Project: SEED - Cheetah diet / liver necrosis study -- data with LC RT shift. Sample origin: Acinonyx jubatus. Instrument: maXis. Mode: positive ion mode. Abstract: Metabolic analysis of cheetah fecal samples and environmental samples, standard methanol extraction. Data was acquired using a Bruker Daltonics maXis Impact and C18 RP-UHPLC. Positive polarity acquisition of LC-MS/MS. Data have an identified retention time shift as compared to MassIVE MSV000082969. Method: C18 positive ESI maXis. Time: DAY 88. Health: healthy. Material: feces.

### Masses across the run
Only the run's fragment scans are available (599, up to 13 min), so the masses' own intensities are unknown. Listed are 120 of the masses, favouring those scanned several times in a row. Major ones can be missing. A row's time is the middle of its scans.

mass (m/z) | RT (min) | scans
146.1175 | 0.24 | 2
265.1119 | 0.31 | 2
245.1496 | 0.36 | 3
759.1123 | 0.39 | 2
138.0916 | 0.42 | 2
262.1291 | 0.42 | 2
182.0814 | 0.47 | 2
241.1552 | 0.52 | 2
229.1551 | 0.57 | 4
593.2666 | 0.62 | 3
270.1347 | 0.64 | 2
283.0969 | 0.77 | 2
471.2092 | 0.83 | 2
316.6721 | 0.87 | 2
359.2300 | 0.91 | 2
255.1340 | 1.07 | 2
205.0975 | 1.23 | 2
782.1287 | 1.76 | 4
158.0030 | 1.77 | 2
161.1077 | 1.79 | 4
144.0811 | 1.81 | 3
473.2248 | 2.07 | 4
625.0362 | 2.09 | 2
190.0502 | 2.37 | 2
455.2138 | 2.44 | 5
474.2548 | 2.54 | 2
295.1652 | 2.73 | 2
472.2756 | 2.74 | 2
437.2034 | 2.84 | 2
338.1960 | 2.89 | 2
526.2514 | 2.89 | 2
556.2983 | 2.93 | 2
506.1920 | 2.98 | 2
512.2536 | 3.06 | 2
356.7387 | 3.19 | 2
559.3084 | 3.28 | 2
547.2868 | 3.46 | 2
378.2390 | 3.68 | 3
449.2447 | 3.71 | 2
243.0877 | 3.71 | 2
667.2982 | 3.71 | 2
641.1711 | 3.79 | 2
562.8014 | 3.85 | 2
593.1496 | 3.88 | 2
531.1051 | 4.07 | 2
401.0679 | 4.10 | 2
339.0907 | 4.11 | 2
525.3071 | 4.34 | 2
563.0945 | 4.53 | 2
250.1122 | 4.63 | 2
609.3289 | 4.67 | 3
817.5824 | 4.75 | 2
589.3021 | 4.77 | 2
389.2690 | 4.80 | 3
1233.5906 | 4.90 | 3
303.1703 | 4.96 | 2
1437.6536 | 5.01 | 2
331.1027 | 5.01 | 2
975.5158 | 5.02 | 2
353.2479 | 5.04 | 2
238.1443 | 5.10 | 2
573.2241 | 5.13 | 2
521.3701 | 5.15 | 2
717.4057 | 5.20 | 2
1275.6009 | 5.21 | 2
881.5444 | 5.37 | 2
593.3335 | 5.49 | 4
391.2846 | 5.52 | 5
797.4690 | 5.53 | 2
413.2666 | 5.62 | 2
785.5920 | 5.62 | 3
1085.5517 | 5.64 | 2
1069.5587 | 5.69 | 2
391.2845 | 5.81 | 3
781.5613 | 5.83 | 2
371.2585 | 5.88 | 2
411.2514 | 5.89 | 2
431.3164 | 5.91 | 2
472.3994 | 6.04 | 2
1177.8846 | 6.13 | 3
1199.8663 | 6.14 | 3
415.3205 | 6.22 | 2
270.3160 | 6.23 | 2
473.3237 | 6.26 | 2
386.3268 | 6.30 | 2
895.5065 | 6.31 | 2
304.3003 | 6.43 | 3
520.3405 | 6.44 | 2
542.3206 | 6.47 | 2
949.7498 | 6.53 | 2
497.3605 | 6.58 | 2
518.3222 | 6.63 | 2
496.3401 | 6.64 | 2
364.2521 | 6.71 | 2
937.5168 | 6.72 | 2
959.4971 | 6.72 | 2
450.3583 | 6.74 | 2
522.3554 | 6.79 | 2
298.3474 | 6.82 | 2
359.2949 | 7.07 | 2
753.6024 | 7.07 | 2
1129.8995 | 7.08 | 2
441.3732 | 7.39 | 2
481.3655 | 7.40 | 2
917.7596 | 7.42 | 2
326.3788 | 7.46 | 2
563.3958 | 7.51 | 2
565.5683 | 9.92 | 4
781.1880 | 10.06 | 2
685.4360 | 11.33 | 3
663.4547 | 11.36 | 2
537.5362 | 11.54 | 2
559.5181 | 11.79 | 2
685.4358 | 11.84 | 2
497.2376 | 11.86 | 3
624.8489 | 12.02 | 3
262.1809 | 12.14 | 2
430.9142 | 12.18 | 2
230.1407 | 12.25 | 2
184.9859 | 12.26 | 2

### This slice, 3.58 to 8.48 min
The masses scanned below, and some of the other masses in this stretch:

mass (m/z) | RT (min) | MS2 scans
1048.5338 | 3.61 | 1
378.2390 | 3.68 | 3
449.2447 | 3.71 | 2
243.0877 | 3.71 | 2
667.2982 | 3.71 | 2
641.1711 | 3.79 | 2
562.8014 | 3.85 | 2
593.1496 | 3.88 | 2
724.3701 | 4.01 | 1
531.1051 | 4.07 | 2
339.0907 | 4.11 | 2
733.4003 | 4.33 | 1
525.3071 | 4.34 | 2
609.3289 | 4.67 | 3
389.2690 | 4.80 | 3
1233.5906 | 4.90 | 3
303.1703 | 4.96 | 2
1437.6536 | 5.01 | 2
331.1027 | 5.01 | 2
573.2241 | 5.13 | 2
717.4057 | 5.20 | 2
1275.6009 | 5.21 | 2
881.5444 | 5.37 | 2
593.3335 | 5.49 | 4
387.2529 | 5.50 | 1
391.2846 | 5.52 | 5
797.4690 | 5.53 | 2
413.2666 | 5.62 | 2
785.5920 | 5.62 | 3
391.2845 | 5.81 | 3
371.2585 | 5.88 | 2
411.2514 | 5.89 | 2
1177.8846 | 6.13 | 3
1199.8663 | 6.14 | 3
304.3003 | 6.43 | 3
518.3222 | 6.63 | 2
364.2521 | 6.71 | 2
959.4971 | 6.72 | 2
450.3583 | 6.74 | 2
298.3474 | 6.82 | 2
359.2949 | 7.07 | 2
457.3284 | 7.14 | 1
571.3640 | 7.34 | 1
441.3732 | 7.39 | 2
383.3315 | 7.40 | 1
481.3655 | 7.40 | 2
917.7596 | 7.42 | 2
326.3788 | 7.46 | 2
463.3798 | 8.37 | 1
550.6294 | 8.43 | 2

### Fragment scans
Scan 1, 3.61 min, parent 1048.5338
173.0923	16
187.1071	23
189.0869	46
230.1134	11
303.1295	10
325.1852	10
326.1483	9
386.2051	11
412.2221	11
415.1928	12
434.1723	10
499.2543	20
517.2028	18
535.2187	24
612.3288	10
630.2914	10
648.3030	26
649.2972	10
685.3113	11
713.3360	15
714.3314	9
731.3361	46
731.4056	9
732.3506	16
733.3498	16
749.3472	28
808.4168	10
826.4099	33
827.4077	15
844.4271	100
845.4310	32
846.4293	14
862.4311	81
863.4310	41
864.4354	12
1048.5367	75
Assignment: Low-mass fragments fit 173.0923 C7H13N2O3+. No confident formula. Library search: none.

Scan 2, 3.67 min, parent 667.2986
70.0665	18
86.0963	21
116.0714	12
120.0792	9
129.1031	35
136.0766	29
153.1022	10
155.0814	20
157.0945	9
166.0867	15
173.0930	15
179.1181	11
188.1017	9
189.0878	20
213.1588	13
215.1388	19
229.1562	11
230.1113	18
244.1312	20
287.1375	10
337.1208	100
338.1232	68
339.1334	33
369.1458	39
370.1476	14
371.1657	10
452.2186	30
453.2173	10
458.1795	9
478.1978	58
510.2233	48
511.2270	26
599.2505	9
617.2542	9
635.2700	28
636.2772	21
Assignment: Tentative composition C34H43N4O10+.
Peak assignments:
  635.2700: C33H39N4O9+ (CH4O lost)
  599.2505: C33H35N4O7+
  510.2233: C27H32N3O7+
  478.1978: C26H28N3O6+
  453.2173: C29H29N2O3+
  452.2186: C25H30N3O5+
  369.1458: C20H21N2O5+
  339.1334: C19H19N2O4+
  338.1232: C16H20NO7+
  337.1208: C22H15N3O+•
  215.1388: C10H19N2O3+
  189.0878: C7H13N2O4+
  179.1181: C10H15N2O+
  173.0930: C7H13N2O3+
  166.0867: C9H12NO2+
  155.0814: C7H11N2O2+
  153.1022: C8H13N2O+
  136.0766: C8H10NO+
  129.1031: C6H13N2O+
  116.0714: C5H10NO2+
  86.0963: C5H12N+

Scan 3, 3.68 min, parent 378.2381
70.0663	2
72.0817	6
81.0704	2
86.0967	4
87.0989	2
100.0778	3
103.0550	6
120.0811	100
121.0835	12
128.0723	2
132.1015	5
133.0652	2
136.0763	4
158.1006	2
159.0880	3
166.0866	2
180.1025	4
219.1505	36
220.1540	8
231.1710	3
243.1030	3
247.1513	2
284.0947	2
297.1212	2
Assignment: C20H32N3O4+; most likely C20H31N3O4 as [M+H]+. No structure assigned.
Chance of each structure for C20H31N3O4 [M+H]+:
  Phe-Val-Ile, CCC(C)C(NC(=O)C(NC(=O)C(N)Cc1ccccc1)C(C)C)C(=O)O, p=0.05
  Phe-Leu-Val, CC(C)CC(NC(=O)C(N)Cc1ccccc1)C(=O)NC(C(=O)O)C(C)C, p=0.05
  Phe-Ile-Val, CCC(C)C(NC(=O)C(N)Cc1ccccc1)C(=O)NC(C(=O)O)C(C)C, p=0.04
  other, p=0.86
Peak assignments:
  180.1025: C10H14NO2+
  132.1015: C6H14NO2+
  120.0811: C8H10N+
  103.0550: C8H7+
  86.0967: C5H12N+
  72.0817: C4H10N+

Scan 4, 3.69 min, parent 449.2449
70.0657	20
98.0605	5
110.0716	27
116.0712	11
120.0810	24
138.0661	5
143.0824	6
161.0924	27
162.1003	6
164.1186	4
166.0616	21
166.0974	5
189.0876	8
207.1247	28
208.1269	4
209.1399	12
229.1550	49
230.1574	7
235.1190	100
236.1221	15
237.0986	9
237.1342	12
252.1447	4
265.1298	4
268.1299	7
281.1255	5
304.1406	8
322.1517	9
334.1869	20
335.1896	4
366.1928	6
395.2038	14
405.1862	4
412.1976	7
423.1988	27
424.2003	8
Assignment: Probably not a sample metabolite as such: magnesium adduct ion, MgC17H37N4O8+.

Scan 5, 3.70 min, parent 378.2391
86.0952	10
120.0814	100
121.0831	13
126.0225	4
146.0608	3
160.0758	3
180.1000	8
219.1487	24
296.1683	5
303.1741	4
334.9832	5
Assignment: C20H32N3O4+; most likely C20H31N3O4 as [M+H]+. No structure assigned.
Chance of each structure for C20H31N3O4 [M+H]+:
  Phe-Val-Ile, CCC(C)C(NC(=O)C(NC(=O)C(N)Cc1ccccc1)C(C)C)C(=O)O, p=0.05
  Phe-Leu-Val, CC(C)CC(NC(=O)C(N)Cc1ccccc1)C(=O)NC(C(=O)O)C(C)C, p=0.05
  Phe-Ile-Val, CCC(C)C(NC(=O)C(N)Cc1ccccc1)C(=O)NC(C(=O)O)C(C)C, p=0.04
  other, p=0.86
Peak assignments:
  219.1487: C13H19N2O+
  120.0814: C8H10N+

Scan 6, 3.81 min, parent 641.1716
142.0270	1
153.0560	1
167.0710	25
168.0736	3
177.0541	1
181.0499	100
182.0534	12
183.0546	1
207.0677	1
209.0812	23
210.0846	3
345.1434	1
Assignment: Tentative composition C28H33O17+.
Peak assignments:
  209.0812: C11H13O4+
  181.0499: C9H9O4+
  167.0710: C9H11O3+

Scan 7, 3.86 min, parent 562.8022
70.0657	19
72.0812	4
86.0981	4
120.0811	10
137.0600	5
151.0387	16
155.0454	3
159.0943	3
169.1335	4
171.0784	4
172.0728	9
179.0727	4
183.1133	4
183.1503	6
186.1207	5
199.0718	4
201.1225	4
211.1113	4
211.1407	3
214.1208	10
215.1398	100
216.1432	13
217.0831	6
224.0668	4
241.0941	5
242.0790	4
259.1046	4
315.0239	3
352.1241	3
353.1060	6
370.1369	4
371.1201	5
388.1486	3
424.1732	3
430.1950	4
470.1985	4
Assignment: Low-mass fragments fit 120.0811 C8H10N+, 70.0657 C4H8N+. Possible markers: 70.0657 (proline immonium). No confident formula. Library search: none.

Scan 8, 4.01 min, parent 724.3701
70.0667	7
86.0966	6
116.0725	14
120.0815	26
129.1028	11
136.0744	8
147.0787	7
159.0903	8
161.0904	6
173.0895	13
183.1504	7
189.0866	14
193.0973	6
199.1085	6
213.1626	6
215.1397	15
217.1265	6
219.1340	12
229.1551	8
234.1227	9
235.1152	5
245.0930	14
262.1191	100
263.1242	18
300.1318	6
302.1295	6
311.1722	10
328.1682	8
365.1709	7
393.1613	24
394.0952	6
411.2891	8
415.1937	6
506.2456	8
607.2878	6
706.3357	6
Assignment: C33H54N7O9S+; most likely C33H53N7O9S as [M+H]+. No structure assigned. A better scan would help confirm this.
Peak assignments:
  365.1709: C18H25N2O6+
  311.1722: C14H23N4O4+
  262.1191: C13H16N3O3+
  245.0930: C13H13N2O3+
  229.1551: C11H21N2O3+
  219.1340: C9H19N2O4+
  217.1265: C11H21O2S+
  215.1397: C10H19N2O3+
  199.1085: C9H15N2O3+
  193.0973: C10H13N2O2+
  189.0866: C7H13N2O4+
  183.1504: C10H19N2O+
  129.1028: C6H13N2O+
  120.0815: C8H10N+
  86.0966: C5H12N+

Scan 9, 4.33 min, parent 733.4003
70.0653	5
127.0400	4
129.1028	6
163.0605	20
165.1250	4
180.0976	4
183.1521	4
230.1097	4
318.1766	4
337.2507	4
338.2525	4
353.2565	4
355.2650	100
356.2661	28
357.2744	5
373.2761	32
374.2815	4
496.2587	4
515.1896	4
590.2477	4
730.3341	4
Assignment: Low-mass fragments fit 163.0605 C6H11O5+, 129.1028 C6H13N2O+, 70.0653 C4H8N+. Possible markers: 163.0605 (hexose oxonium). No confident formula. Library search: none.

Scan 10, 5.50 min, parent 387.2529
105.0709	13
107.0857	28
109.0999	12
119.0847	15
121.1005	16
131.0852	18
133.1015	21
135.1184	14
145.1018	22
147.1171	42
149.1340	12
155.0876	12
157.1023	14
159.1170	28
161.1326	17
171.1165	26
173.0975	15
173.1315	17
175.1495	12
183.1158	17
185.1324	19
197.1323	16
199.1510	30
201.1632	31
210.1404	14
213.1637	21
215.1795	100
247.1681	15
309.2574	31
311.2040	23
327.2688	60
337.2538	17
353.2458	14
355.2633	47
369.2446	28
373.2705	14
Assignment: Ion formula C24H35O4+; adduct and structure open. Class: Steroids and steroid derivatives.
Peak assignments:
  309.2574: C23H33+ (CH2O4 lost)
  215.1795: C16H23+
  213.1637: C16H21+
  210.1404: C16H18+•
  201.1632: C15H21+
  197.1323: C15H17+
  185.1324: C14H17+
  171.1165: C13H15+
  161.1326: C12H17+
  159.1170: C12H15+
  157.1023: C12H13+
  147.1171: C11H15+
  145.1018: C11H13+
  133.1015: C10H13+
  131.0852: C10H11+
  121.1005: C9H13+
  119.0847: C9H11+
  107.0857: C8H11+
  105.0709: C8H9+

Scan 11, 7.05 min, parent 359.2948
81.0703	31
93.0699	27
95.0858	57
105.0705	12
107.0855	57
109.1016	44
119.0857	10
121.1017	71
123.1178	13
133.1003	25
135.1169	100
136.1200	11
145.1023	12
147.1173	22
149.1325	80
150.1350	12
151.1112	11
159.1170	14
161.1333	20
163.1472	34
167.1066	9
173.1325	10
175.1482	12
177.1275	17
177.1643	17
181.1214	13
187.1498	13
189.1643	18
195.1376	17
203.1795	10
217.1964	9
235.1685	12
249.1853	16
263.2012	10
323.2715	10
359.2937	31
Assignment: [M+H-H2O]+ of C24H40O3; best candidate, uncertain: Lithocholic acid, CC(CCC(=O)O)C1CCC2C3CCC4CC(O)CCC4(C)C3CCC12C. Class: Steroids and steroid derivatives.
Chance of each structure for C24H40O3 [M+H-H2O]+:
  Lithocholic acid, CC(CCC(=O)O)C1CCC2C3CCC4CC(O)CCC4(C)C3CCC12C, p=0.60
  CC(CCC(=O)O)C1CCC2C3CCC4CCCC(O)C4(C)C3CCC12C, p=0.04
  7alpha-Hydroxy-5beta-cholan-24-oic Acid, CC(CCC(=O)O)C1CCC2C3C(O)CC4CCCCC4(C)C3CCC12C, p=0.03
  other, p=0.33
Peak assignments:
  359.2937: precursor
  263.2012: C17H27O2+ (C7H12 lost)
  249.1853: C16H25O2+
  217.1964: C16H25+
  203.1795: C15H23+
  195.1376: C12H19O2+
  189.1643: C14H21+
  177.1643: C13H21+
  177.1275: C12H17O+
  175.1482: C13H19+
  173.1325: C13H17+
  167.1066: C10H15O2+
  161.1333: C12H17+
  159.1170: C12H15+
  151.1112: C10H15O+
  149.1325: C11H17+
  147.1173: C11H15+
  145.1023: C11H13+
  135.1169: C10H15+
  123.1178: C9H15+
  121.1017: C9H13+
  119.0857: C9H11+
  109.1016: C8H13+
  107.0855: C8H11+
  105.0705: C8H9+
  95.0858: C7H11+
  93.0699: C7H9+
  81.0703: C6H9+

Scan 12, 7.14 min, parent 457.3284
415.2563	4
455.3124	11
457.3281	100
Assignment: Tentative composition C27H46NaO4+. A better scan would help confirm this.

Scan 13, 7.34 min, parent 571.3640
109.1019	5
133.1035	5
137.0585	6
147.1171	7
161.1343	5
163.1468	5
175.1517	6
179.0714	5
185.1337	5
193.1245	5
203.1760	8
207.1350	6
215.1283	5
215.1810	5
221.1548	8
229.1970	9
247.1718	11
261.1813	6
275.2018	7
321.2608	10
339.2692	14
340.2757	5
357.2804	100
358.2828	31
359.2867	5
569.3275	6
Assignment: C34H51O7+; most likely C34H50O7 as [M+H]+. No structure assigned. This ion alone may not settle the call.
Peak assignments:
  357.2804: C24H37O2+
  339.2692: C24H35O+
  275.2018: C18H27O2+
  221.1548: C14H21O2+
  215.1283: C11H19O4+
  185.1337: C14H17+
  179.0714: C10H11O3+
  147.1171: C11H15+
  109.1019: C8H13+

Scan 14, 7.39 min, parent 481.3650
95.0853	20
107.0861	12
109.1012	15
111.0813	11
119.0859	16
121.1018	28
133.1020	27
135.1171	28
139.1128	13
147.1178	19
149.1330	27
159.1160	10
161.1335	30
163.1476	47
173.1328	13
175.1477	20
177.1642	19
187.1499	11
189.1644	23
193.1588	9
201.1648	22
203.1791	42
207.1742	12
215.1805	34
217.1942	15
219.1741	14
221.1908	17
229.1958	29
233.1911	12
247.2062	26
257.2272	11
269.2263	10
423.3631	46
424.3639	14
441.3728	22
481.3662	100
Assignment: C30H50NaO3+; most likely C30H50O3 as [M+Na]+. No structure assigned.
Peak assignments:
  481.3662: precursor
  441.3728: C30H49O2+ (HNaO lost)
  423.3631: C30H47O+
  269.2263: C20H29+
  257.2272: C19H29+
  247.2062: C17H27O+
  233.1911: C16H25O+
  229.1958: C17H25+
  221.1908: C15H25O+
  219.1741: C15H23O+
  215.1805: C16H23+
  207.1742: C14H23O+
  203.1791: C15H23+
  201.1648: C15H21+
  193.1588: C13H21O+
  189.1644: C14H21+
  177.1642: C13H21+
  175.1477: C13H19+
  173.1328: C13H17+
  163.1476: C12H19+
  161.1335: C12H17+
  149.1330: C11H17+
  147.1178: C11H15+
  139.1128: C9H15O+
  135.1171: C10H15+
  133.1020: C10H13+
  121.1018: C9H13+
  119.0859: C9H11+
  111.0813: C7H11O+
  109.1012: C8H13+
  107.0861: C8H11+
  95.0853: C7H11+

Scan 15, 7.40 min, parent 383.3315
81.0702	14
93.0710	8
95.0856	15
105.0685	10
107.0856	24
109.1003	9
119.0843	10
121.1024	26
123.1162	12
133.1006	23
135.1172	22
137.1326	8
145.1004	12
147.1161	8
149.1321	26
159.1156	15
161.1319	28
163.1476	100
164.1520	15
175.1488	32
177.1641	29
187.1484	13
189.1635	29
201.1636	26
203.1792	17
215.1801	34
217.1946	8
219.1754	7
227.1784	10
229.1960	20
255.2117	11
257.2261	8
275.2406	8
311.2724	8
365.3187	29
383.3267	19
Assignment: C27H43O+; most likely C27H42O as [M+H]+. No structure assigned.
Peak assignments:
  257.2261: C19H29+
  255.2117: C19H27+
  229.1960: C17H25+
  219.1754: C15H23O+
  217.1946: C16H25+
  215.1801: C16H23+
  203.1792: C15H23+
  201.1636: C15H21+
  189.1635: C14H21+
  187.1484: C14H19+
  177.1641: C13H21+
  175.1488: C13H19+
  163.1476: C12H19+
  161.1319: C12H17+
  149.1321: C11H17+
  147.1161: C11H15+
  145.1004: C11H13+
  137.1326: C10H17+
  135.1172: C10H15+
  133.1006: C10H13+
  123.1162: C9H15+
  109.1003: C8H13+
  107.0856: C8H11+
  95.0856: C7H11+
  81.0702: C6H9+

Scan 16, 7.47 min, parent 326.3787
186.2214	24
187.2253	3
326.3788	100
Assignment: Didecyl-dimethylammonium, CCCCCCCCCC[N+](C)(C)CCCCCCCCCC or a close isomer (C22H48N, [M]+).
Peak assignments:
  326.3788: precursor
  186.2214: C12H28N+

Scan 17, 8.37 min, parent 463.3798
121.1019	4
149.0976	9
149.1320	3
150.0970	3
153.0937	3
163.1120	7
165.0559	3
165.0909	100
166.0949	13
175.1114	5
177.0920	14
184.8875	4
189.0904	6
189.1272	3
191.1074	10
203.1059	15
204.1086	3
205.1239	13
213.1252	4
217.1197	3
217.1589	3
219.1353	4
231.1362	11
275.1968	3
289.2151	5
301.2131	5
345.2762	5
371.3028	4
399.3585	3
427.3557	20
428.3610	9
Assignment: Tentative composition C29H51O4+. A better scan would help confirm this.
Chance of each structure for C29H50O4 [M+H]+:
  Cc1c(C)c2c(c(C)c1O)CCC(C)(CCCC(C)CCCC(C)(O)CCCC(C)(C)O)O2, p=0.18
  Cc1c(C)c2c(c(C)c1O)CCC(C)(CCCC(C)CC(O)CC(C)CCCC(C)(C)O)O2, p=0.06
  other, p=0.76
Peak assignments:
  191.1074: C12H15O2+
  189.0904: C12H13O2+
  177.0920: C11H13O2+
  175.1114: C12H15O+
  165.0909: C10H13O2+
  163.1120: C11H15O+
  121.1019: C9H13+

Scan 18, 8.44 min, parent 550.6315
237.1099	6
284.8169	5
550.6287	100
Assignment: Reads as siloxane background ion. A better scan would help confirm this.

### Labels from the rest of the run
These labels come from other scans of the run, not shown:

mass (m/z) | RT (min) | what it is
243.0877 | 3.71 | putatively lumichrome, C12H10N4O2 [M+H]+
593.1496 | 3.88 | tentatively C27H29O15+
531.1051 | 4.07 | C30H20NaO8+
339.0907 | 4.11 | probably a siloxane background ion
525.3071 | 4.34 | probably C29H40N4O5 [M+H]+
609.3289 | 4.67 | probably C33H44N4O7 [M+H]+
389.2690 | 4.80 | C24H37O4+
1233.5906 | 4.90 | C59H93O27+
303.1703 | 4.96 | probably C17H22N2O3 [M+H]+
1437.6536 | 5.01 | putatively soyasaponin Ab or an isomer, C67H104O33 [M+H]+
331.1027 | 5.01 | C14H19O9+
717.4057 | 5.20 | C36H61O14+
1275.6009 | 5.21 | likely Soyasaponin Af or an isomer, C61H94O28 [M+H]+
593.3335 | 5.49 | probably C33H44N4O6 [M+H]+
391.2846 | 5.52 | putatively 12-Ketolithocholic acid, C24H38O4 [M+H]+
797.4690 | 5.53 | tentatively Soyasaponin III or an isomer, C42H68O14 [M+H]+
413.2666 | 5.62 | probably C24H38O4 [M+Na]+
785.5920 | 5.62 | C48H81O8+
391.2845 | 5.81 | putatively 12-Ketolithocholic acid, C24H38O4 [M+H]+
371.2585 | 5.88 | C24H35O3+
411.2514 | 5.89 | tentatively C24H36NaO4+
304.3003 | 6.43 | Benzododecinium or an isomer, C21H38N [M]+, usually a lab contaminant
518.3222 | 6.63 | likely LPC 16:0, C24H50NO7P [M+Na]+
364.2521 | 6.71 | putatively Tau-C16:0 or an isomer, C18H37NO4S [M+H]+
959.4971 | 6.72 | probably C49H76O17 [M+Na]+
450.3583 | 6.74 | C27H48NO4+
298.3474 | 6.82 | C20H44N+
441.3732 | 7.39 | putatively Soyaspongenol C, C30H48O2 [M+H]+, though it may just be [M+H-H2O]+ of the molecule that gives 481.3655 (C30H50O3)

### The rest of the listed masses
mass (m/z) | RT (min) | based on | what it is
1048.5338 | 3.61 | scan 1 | not assigned
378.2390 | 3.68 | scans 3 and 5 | probably C20H31N3O4 [M+H]+
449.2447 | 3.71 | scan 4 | probably a magnesium adduct ion
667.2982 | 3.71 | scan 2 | tentatively C34H43N4O10+
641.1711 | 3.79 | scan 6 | tentatively C28H33O17+
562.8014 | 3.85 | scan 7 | not assigned
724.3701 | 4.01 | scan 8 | probably C33H53N7O9S [M+H]+
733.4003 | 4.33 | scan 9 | not assigned
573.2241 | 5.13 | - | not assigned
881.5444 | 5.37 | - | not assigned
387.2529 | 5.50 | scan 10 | C24H35O4+
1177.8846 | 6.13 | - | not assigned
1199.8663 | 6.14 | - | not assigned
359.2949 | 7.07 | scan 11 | tentatively Lithocholic acid, C24H40O3 [M+H-H2O]+
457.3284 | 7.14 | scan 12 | tentatively C27H46NaO4+
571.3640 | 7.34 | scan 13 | probably C34H50O7 [M+H]+
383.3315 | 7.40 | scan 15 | probably C27H42O [M+H]+
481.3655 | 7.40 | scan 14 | probably C30H50O3 [M+Na]+
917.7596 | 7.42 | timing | probably [2M+H]+ of the molecule that gives 481.3655 (C30H50O3)
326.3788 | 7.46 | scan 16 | Didecyl-dimethylammonium or an isomer, C22H48N [M]+, usually a lab contaminant
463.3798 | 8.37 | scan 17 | tentatively C29H51O4+
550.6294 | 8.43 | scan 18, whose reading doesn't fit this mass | not assigned

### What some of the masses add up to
- At 7.40 min, 2 masses probably come from one molecule, C30H50O3: 481.3655 [M+Na]+ and 917.7596 [2M+H]+.